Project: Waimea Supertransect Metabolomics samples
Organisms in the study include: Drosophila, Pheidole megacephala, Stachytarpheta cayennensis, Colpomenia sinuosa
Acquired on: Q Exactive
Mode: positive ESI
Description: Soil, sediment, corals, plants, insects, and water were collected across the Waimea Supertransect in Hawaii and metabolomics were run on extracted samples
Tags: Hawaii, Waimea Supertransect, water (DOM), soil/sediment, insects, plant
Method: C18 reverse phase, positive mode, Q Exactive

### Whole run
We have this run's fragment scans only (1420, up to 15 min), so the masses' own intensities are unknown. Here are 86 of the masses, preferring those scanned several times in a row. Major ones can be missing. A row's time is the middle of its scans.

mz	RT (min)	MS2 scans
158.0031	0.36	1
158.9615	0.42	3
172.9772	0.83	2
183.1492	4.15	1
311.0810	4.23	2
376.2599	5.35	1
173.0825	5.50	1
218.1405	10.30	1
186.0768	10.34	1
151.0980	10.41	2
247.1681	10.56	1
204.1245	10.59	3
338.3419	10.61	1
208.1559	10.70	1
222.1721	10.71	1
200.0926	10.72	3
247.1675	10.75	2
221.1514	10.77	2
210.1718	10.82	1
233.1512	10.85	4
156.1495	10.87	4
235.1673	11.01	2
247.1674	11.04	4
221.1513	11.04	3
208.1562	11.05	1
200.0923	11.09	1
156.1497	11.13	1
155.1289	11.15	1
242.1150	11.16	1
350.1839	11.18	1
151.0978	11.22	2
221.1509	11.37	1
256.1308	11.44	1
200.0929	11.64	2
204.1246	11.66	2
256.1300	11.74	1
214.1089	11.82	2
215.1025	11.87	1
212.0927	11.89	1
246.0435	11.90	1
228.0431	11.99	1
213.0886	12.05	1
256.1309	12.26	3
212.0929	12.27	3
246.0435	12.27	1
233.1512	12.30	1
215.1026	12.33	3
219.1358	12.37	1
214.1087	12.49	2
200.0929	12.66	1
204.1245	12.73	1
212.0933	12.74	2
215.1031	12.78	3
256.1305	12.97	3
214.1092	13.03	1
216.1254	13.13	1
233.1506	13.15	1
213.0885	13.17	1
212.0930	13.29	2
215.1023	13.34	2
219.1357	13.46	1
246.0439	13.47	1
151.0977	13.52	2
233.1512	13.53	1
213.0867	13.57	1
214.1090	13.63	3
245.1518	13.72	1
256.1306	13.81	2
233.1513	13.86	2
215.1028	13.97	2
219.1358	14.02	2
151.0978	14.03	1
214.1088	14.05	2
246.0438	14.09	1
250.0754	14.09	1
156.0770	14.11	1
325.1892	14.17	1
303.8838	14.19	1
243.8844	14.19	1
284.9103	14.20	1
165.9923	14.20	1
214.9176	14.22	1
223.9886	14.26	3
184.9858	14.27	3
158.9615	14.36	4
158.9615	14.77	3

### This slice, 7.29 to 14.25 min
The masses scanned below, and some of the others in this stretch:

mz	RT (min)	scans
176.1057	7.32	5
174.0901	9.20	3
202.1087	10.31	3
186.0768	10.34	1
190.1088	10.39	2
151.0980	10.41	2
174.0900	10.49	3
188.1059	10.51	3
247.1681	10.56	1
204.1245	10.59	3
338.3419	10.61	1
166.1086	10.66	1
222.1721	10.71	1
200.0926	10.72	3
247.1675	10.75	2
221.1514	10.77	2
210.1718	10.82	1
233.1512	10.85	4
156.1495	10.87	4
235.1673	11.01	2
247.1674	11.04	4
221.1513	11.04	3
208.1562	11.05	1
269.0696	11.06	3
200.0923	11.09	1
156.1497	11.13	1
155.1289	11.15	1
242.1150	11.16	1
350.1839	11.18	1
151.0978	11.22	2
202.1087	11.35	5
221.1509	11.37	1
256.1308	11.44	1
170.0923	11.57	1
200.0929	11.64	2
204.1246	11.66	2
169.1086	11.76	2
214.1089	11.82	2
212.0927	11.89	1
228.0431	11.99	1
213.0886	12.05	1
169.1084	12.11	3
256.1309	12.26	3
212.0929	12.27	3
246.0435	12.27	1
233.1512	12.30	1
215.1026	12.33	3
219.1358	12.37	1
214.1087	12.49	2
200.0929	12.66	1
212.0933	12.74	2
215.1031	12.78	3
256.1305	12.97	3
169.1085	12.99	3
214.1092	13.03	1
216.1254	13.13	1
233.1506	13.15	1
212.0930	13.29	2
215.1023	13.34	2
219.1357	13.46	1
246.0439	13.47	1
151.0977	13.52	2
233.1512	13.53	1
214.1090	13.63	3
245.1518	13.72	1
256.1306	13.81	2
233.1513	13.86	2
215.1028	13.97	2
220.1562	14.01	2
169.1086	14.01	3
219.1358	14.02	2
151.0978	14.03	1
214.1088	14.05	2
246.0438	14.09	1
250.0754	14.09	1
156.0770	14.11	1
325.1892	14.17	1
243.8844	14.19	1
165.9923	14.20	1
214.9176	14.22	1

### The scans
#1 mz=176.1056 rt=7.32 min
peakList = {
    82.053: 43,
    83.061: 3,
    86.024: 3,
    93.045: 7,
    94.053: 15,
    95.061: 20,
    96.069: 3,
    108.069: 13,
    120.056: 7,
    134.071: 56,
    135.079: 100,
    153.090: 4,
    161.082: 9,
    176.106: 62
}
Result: Composition C9H15NNaO+; not identified further. Another ion of the same compound would help confirm this. Confidence 0.92.
Annotated peaks: 176.106 C9H15NNaO+ (precursor) | 135.079 C7H12NaO+ (loss of C2H3N)

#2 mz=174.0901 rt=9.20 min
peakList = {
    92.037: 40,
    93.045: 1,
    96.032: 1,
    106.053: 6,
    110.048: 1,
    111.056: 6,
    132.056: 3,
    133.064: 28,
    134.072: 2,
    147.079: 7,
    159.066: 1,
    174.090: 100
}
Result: Mass differences fit HCN to 147.079. By mass alone: 132.056 C7H6N3+.

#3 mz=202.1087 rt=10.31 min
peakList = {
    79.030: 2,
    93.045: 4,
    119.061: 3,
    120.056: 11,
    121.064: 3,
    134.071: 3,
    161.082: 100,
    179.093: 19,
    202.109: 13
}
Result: Formula only (level 4): ion C9H16NO4+; adduct uncertain.

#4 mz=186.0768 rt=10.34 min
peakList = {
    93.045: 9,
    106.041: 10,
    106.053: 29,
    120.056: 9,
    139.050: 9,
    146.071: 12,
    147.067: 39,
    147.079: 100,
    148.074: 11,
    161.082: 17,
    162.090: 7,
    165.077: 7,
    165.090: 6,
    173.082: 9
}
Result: By mass alone: 147.067 C7H7N4+, 106.041 C5H4N3+, 93.045 C5H5N2+.

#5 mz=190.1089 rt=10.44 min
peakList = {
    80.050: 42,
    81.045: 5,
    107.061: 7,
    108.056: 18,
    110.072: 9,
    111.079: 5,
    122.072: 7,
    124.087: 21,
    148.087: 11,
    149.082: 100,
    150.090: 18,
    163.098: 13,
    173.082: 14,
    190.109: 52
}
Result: Mass differences fit NH3 to 173.082, HCN to 163.098. By mass alone: 173.082 C9H9N4+, 163.098 C8H11N4+, 110.072 C5H8N3+, 108.056 C5H6N3+, 107.061 C6H7N2+.

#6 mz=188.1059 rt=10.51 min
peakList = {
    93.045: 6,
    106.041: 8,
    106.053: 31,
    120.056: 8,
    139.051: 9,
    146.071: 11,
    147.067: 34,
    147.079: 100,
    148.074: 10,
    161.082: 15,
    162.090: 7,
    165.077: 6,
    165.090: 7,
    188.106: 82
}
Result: By mass alone: 147.067 C7H7N4+, 146.071 C8H8N3+.

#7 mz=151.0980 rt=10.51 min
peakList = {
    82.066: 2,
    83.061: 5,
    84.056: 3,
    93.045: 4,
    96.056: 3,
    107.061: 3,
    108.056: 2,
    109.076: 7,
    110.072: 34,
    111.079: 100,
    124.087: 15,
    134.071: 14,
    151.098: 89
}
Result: By mass alone: 110.072 C5H8N3+, 109.076 C6H9N2+. Possible markers: 110.072 (histidine immonium).

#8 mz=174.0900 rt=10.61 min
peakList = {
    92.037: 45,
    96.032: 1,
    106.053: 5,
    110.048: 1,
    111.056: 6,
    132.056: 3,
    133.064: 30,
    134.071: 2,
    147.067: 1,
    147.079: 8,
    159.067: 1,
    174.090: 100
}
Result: Mass differences fit HCN to 147.079. By mass alone: 132.056 C7H6N3+.

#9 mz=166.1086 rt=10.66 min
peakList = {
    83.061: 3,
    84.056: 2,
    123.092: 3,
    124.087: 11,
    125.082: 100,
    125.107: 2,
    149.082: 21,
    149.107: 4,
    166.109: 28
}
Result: Mass differences fit NH3 to 149.082. By mass alone: 125.082 C5H9N4+.

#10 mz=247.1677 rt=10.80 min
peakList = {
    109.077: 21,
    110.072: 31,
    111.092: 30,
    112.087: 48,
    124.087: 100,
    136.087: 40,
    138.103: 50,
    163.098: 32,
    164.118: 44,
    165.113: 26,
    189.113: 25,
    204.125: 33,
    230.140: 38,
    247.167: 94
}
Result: Composition C12H19N6+; not identified further. Another ion of the same compound would help confirm this. Confidence 0.90.
Annotated peaks: 247.167 C12H19N6+ (precursor) | 230.140 C12H16N5+ (loss of NH3) | 204.125 C10H14N5+ (loss of C2H5N) | 189.113 C10H13N4+ (loss of C2H6N2) | 165.113 C8H13N4+ (loss of C4H6N2) | 164.118 C9H14N3+ (loss of C3H5N3) | 163.098 C8H11N4+ (loss of C4H8N2) | 138.103 C7H12N3+ | 112.087 C5H10N3+ | 111.092 C6H11N2+ | 110.072 C5H8N3+ | 109.077 C6H9N2+

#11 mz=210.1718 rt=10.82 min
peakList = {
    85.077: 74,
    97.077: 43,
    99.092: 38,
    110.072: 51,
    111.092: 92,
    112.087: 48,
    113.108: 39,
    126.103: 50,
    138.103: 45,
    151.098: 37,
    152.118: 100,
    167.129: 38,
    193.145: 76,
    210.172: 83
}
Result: Composition C10H20N5+; not identified further. Another ion of the same compound would help confirm this. Confidence 0.97.
Annotated peaks: 210.172 C10H20N5+ (precursor) | 193.145 C10H17N4+ (loss of NH3) | 167.129 C8H15N4+ (loss of C2H5N) | 152.118 C8H14N3+ (loss of C2H6N2) | 151.098 C7H11N4+ (loss of C3H9N) | 138.103 C7H12N3+ (loss of C3H8N2) | 126.103 C6H12N3+ (loss of C4H8N2) | 113.108 C6H13N2+ (loss of C4H7N3) | 112.087 C5H10N3+ (loss of C5H10N2) | 111.092 C6H11N2+ (loss of C4H9N3) | 110.072 C5H8N3+ | 99.092 C5H11N2+ | 97.077 C5H9N2+ | 85.077 C4H9N2+

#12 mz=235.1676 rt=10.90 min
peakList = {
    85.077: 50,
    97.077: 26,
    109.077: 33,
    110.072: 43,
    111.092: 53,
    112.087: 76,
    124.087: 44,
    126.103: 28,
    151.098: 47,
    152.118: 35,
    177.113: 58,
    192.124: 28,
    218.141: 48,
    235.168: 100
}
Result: Composition C11H19N6+; not identified further. Another ion of the same compound would help confirm this. Confidence 0.97.
Annotated peaks: 235.168 C11H19N6+ (precursor) | 218.141 C11H16N5+ (loss of NH3) | 192.124 C9H14N5+ (loss of C2H5N) | 152.118 C8H14N3+ (loss of C3H5N3) | 151.098 C7H11N4+ (loss of C4H8N2) | 126.103 C6H12N3+ | 112.087 C5H10N3+ | 111.092 C6H11N2+ | 110.072 C5H8N3+ | 109.077 C6H9N2+ | 97.077 C5H9N2+ | 85.077 C4H9N2+

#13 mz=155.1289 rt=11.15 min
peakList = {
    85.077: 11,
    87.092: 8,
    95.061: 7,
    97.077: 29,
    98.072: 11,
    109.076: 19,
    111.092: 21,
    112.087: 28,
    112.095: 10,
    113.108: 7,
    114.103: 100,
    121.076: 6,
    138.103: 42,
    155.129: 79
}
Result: Mass differences fit NH3 to 138.103. By mass alone: 114.103 C5H12N3+, 113.108 C6H13N2+, 112.087 C5H10N3+, 111.092 C6H11N2+, 109.076 C6H9N2+, 98.072 C4H8N3+, 97.077 C5H9N2+, 95.061 C5H7N2+, 87.092 C4H11N2+, 85.077 C4H9N2+.

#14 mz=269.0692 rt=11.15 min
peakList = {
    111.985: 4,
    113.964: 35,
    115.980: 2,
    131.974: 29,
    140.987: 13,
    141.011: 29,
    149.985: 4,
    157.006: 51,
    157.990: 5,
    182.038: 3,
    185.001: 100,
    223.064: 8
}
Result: Reads as calcium adduct ion (CaC9H18O5Na+). Confidence 0.63.

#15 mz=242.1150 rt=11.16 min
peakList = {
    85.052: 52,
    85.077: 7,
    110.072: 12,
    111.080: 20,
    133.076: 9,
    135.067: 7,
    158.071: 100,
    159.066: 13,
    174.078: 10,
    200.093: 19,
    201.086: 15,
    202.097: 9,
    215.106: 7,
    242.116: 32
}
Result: Mass differences fit C5H8O4 to 110.072. By mass alone: 174.078 C8H8N5+, 135.067 C6H7N4+, 133.076 C8H9N2+, 85.077 C4H9N2+.

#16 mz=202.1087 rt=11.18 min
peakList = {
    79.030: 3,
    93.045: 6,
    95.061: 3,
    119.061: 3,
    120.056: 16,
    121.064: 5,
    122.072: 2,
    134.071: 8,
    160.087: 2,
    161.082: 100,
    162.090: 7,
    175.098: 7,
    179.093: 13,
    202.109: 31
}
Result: The ion is best explained as C9H16NO4+.
Annotated peaks: 202.109 C9H16NO4+ (precursor) | 175.098 C8H15O4+ (loss of HCN)

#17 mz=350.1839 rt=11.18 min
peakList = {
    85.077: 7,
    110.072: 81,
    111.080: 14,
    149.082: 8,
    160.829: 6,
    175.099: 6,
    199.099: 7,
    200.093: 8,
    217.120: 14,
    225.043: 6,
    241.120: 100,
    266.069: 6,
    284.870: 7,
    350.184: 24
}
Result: By mass alone: 110.072 C5H8N3+, 85.077 C4H9N2+. Possible markers: 110.072 (histidine immonium).

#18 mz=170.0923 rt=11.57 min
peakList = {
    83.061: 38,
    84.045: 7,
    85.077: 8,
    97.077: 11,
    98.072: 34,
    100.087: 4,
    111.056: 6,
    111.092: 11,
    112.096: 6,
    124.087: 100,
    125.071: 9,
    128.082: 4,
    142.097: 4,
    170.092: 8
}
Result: Ion C7H12N3O2+, likely [M+H]+ of C7H11N3O2; structure open. Confidence 0.82.
Annotated peaks: 170.092 C7H12N3O2+ (precursor) | 142.097 C6H12N3O+ (loss of CO) | 128.082 C5H10N3O+ (loss of C2H2O) | 125.071 C6H9N2O+ (loss of CH3NO) | 111.092 C6H11N2+ (loss of CHNO2) | 111.056 C5H7N2O+ (loss of C2H5NO) | 98.072 C4H8N3+ (loss of C3H4O2) | 97.077 C5H9N2+ (loss of C2H3NO2) | 85.077 C4H9N2+ (loss of C3H3NO2) | 84.045 C4H6NO+ (loss of C3H6N2O) | 83.061 C4H7N2+ (loss of C3H5NO2)

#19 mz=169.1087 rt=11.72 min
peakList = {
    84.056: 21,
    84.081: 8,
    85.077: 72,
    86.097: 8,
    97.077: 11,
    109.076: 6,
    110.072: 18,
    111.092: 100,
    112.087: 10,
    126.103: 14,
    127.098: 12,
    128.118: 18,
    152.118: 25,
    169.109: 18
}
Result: Composition C7H13N4O+; not identified further. Confidence 0.98.
Annotated peaks: 169.109 C7H13N4O+ (precursor) | 127.098 C5H11N4+ (loss of C2H2O) | 126.103 C6H12N3+ (loss of HNCO) | 112.087 C5H10N3+ (loss of C2H3NO) | 111.092 C6H11N2+ (loss of CH2N2O) | 110.072 C5H8N3+ (loss of C2H5NO) | 109.076 C6H9N2+ (loss of CH4N2O) | 97.077 C5H9N2+ (loss of C2H4N2O) | 86.097 C5H12N+ (loss of C2HN3O) | 85.077 C4H9N2+ (loss of C3H4N2O) | 84.081 C5H10N+ (loss of C2H3N3O) | 84.056 C3H6N3+ (loss of C4H7NO)

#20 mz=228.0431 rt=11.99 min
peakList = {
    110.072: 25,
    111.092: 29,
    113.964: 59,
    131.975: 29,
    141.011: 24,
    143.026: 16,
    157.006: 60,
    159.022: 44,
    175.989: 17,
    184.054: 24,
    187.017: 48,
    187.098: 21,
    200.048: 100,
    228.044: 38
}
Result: Reads as iron adduct ion (FeC7H17O3Na+). Confidence 0.82.

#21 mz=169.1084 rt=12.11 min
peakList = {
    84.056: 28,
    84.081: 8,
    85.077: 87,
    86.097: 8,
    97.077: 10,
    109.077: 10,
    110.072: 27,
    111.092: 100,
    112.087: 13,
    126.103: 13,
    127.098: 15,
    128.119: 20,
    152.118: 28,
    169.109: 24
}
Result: Mass differences fit C2H2O to 127.098, HNCO to 126.103. By mass alone: 127.098 C5H11N4+, 126.103 C6H12N3+, 112.087 C5H10N3+, 111.092 C6H11N2+, 110.072 C5H8N3+, 109.077 C6H9N2+, 97.077 C5H9N2+, 86.097 C5H12N+, 85.077 C4H9N2+, 84.081 C5H10N+, 84.056 C3H6N3+. Possible markers: 110.072 (histidine immonium).

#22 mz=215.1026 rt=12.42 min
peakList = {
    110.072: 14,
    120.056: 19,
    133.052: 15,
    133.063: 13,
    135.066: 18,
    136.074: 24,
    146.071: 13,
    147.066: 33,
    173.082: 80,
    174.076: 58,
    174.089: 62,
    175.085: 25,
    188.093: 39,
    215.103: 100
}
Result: By mass alone: 174.076 C7H12NO4+, 135.066 C5H11O4+, 133.052 C6H5N4+, 110.072 C5H8N3+. Possible markers: 110.072 (histidine immonium).

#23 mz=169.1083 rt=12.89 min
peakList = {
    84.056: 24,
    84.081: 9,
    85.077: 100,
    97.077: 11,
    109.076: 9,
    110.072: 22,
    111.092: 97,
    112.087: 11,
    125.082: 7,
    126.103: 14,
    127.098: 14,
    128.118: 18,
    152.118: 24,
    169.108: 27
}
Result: Mass differences fit C2H2O to 127.098, HNCO to 126.103. By mass alone: 127.098 C5H11N4+, 126.103 C6H12N3+, 125.082 C5H9N4+, 112.087 C5H10N3+, 111.092 C6H11N2+, 110.072 C5H8N3+, 109.076 C6H9N2+, 97.077 C5H9N2+, 85.077 C4H9N2+, 84.081 C5H10N+, 84.056 C3H6N3+. Possible markers: 110.072 (histidine immonium).

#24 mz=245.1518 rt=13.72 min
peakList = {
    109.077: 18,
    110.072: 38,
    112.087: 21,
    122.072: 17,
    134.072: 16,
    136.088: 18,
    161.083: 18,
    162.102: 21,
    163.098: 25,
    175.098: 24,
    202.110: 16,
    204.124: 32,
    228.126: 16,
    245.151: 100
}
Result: Composition C12H17N6+; not identified further. Another ion of the same compound would help confirm this. Confidence 0.94.
Annotated peaks: 245.151 C12H17N6+ (precursor) | 228.126 C12H14N5+ (loss of NH3) | 204.124 C10H14N5+ (loss of C2H3N) | 202.110 C10H12N5+ (loss of C2H5N) | 175.098 C9H11N4+ (loss of C3H6N2) | 163.098 C8H11N4+ (loss of C4H6N2) | 162.102 C9H12N3+ (loss of C3H5N3) | 112.087 C5H10N3+ | 110.072 C5H8N3+ | 109.077 C6H9N2+

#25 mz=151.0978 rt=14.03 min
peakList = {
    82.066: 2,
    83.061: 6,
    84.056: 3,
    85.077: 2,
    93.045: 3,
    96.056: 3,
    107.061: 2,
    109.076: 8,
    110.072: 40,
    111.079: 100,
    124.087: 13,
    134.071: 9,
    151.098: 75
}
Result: By mass alone: 110.072 C5H8N3+, 109.076 C6H9N2+, 83.061 C4H7N2+. Possible markers: 110.072 (histidine immonium).

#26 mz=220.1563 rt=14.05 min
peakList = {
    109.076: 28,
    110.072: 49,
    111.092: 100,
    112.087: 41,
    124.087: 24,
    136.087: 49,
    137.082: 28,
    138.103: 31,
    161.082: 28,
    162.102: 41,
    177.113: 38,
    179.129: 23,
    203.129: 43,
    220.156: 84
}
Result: Ion formula probably C11H18N5+. Another ion of the same compound would help confirm this. Confidence 0.66.
Annotated peaks: 220.156 C11H18N5+ (precursor) | 162.102 C9H12N3+ (loss of C2H6N2) | 138.103 C7H12N3+ (loss of C4H6N2) | 137.082 C6H9N4+ (loss of C5H9N) | 112.087 C5H10N3+ | 111.092 C6H11N2+ | 110.072 C5H8N3+ | 109.076 C6H9N2+

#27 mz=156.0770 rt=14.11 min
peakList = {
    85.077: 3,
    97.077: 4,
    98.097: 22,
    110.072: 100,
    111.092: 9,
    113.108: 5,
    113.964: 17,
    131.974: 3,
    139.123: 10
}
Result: Ion C6H10N3O2+, likely [M+H]+ of C6H9N3O2; structure open. Confidence 0.98.
Candidates for C6H9N3O2 [M+H]+, with the chance of each: histidine, NC(Cc1c[nH]cn1)C(=O)O: 29% | 2-(1H-imidazol-5-ylamino)propanoic acid, CC(Nc1cnc[nH]1)C(=O)O: 8% | none of these: 63%
Annotated peaks: 110.072 C5H8N3+ (loss of CH2O2)

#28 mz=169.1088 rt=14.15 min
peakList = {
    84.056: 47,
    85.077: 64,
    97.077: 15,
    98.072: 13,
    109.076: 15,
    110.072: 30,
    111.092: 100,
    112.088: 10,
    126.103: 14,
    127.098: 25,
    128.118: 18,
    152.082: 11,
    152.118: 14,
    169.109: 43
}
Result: Composition C7H13N4O+; not identified further. Confidence 0.98.
Annotated peaks: 169.109 C7H13N4O+ (precursor) | 152.082 C7H10N3O+ (loss of NH3) | 127.098 C5H11N4+ (loss of C2H2O) | 126.103 C6H12N3+ (loss of HNCO) | 112.088 C5H10N3+ (loss of C2H3NO) | 111.092 C6H11N2+ (loss of CH2N2O) | 110.072 C5H8N3+ (loss of C2H5NO) | 109.076 C6H9N2+ (loss of CH4N2O) | 98.072 C4H8N3+ (loss of C3H5NO) | 97.077 C5H9N2+ (loss of C2H4N2O) | 85.077 C4H9N2+ (loss of C3H4N2O) | 84.056 C3H6N3+ (loss of C4H7NO)

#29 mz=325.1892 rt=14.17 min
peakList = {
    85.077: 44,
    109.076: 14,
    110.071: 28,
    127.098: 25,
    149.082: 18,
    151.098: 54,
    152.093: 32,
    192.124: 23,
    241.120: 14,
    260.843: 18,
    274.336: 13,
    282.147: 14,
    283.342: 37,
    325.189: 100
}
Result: By mass alone: 152.093 C6H10N5+, 151.098 C7H11N4+, 149.082 C7H9N4+, 127.098 C5H11N4+, 110.071 C5H8N3+, 109.076 C6H9N2+, 85.077 C4H9N2+. Possible markers: 110.071 (histidine immonium).

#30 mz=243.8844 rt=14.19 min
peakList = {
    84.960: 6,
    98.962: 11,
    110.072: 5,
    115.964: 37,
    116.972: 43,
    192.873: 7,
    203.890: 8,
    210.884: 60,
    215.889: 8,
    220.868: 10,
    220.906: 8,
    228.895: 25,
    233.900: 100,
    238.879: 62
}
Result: Likely inorganic or metal-containing ion. Confidence 0.80.

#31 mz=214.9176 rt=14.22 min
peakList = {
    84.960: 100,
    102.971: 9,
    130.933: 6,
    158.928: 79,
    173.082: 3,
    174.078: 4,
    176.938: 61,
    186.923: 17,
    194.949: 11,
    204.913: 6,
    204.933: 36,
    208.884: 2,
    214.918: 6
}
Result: Likely inorganic or metal-containing ion. Confidence 0.80.

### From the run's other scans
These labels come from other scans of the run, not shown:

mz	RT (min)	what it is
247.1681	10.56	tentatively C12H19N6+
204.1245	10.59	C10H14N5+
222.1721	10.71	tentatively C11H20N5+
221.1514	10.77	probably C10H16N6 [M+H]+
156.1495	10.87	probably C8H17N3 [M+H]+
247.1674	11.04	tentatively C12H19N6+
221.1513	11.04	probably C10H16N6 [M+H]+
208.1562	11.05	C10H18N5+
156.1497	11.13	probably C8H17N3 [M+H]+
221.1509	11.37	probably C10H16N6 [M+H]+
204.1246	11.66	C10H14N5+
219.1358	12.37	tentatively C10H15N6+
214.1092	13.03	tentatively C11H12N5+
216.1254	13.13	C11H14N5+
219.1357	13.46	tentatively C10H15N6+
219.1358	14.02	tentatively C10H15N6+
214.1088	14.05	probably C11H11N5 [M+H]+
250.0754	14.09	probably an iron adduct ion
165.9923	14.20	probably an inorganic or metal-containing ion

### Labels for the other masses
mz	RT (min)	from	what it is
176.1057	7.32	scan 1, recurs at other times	probably C9H15NNaO+ (perhaps background, or a peak's tail)
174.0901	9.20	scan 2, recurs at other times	no label (perhaps background, or a peak's tail)
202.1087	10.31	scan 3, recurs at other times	C9H16NO4+ (perhaps background, or a peak's tail)
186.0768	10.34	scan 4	no label
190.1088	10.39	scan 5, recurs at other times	no label (perhaps background, or a peak's tail)
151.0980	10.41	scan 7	no label
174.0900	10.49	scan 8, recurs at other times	no label (perhaps background, or a peak's tail)
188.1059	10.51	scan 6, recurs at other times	no label (perhaps background, or a peak's tail)
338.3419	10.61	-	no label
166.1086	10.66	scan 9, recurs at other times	no label (perhaps background, or a peak's tail)
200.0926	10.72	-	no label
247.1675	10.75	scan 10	probably C12H19N6+
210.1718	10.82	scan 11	probably C10H20N5+
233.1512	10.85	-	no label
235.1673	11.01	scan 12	probably C11H19N6+
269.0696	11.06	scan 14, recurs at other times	probably a calcium adduct ion (perhaps background, or a peak's tail)
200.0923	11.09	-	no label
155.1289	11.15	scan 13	no label
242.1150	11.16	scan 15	no label
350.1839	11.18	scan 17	no label
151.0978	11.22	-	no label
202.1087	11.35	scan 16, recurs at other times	C9H16NO4+ (perhaps background, or a peak's tail)
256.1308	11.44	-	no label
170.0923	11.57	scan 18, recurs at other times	probably C7H11N3O2 [M+H]+ (perhaps background, or a peak's tail)
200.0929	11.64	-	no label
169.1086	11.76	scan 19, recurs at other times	C7H13N4O+ (perhaps background, or a peak's tail)
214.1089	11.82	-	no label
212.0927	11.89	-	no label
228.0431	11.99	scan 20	probably an iron adduct ion
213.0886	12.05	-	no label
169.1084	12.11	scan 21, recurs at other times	no label (perhaps background, or a peak's tail)
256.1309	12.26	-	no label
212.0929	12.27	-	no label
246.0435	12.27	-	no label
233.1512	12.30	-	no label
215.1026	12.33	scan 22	no label
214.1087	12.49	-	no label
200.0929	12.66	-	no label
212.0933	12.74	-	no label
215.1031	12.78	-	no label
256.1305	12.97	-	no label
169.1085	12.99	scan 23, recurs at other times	no label (perhaps background, or a peak's tail)
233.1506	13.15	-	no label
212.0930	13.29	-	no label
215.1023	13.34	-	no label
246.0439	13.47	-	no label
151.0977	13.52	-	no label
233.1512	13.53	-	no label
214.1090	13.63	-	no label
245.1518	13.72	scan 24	probably C12H17N6+
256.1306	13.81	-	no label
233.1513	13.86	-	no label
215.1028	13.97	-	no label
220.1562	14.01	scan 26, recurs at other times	tentatively C11H18N5+ (perhaps background, or a peak's tail)
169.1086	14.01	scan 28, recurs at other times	C7H13N4O+ (perhaps background, or a peak's tail)
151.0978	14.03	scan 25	no label
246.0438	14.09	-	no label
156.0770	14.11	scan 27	probably C6H9N3O2 [M+H]+
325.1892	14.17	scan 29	no label
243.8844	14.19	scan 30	probably an inorganic or metal-containing ion
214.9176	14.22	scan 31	probably an inorganic or metal-containing ion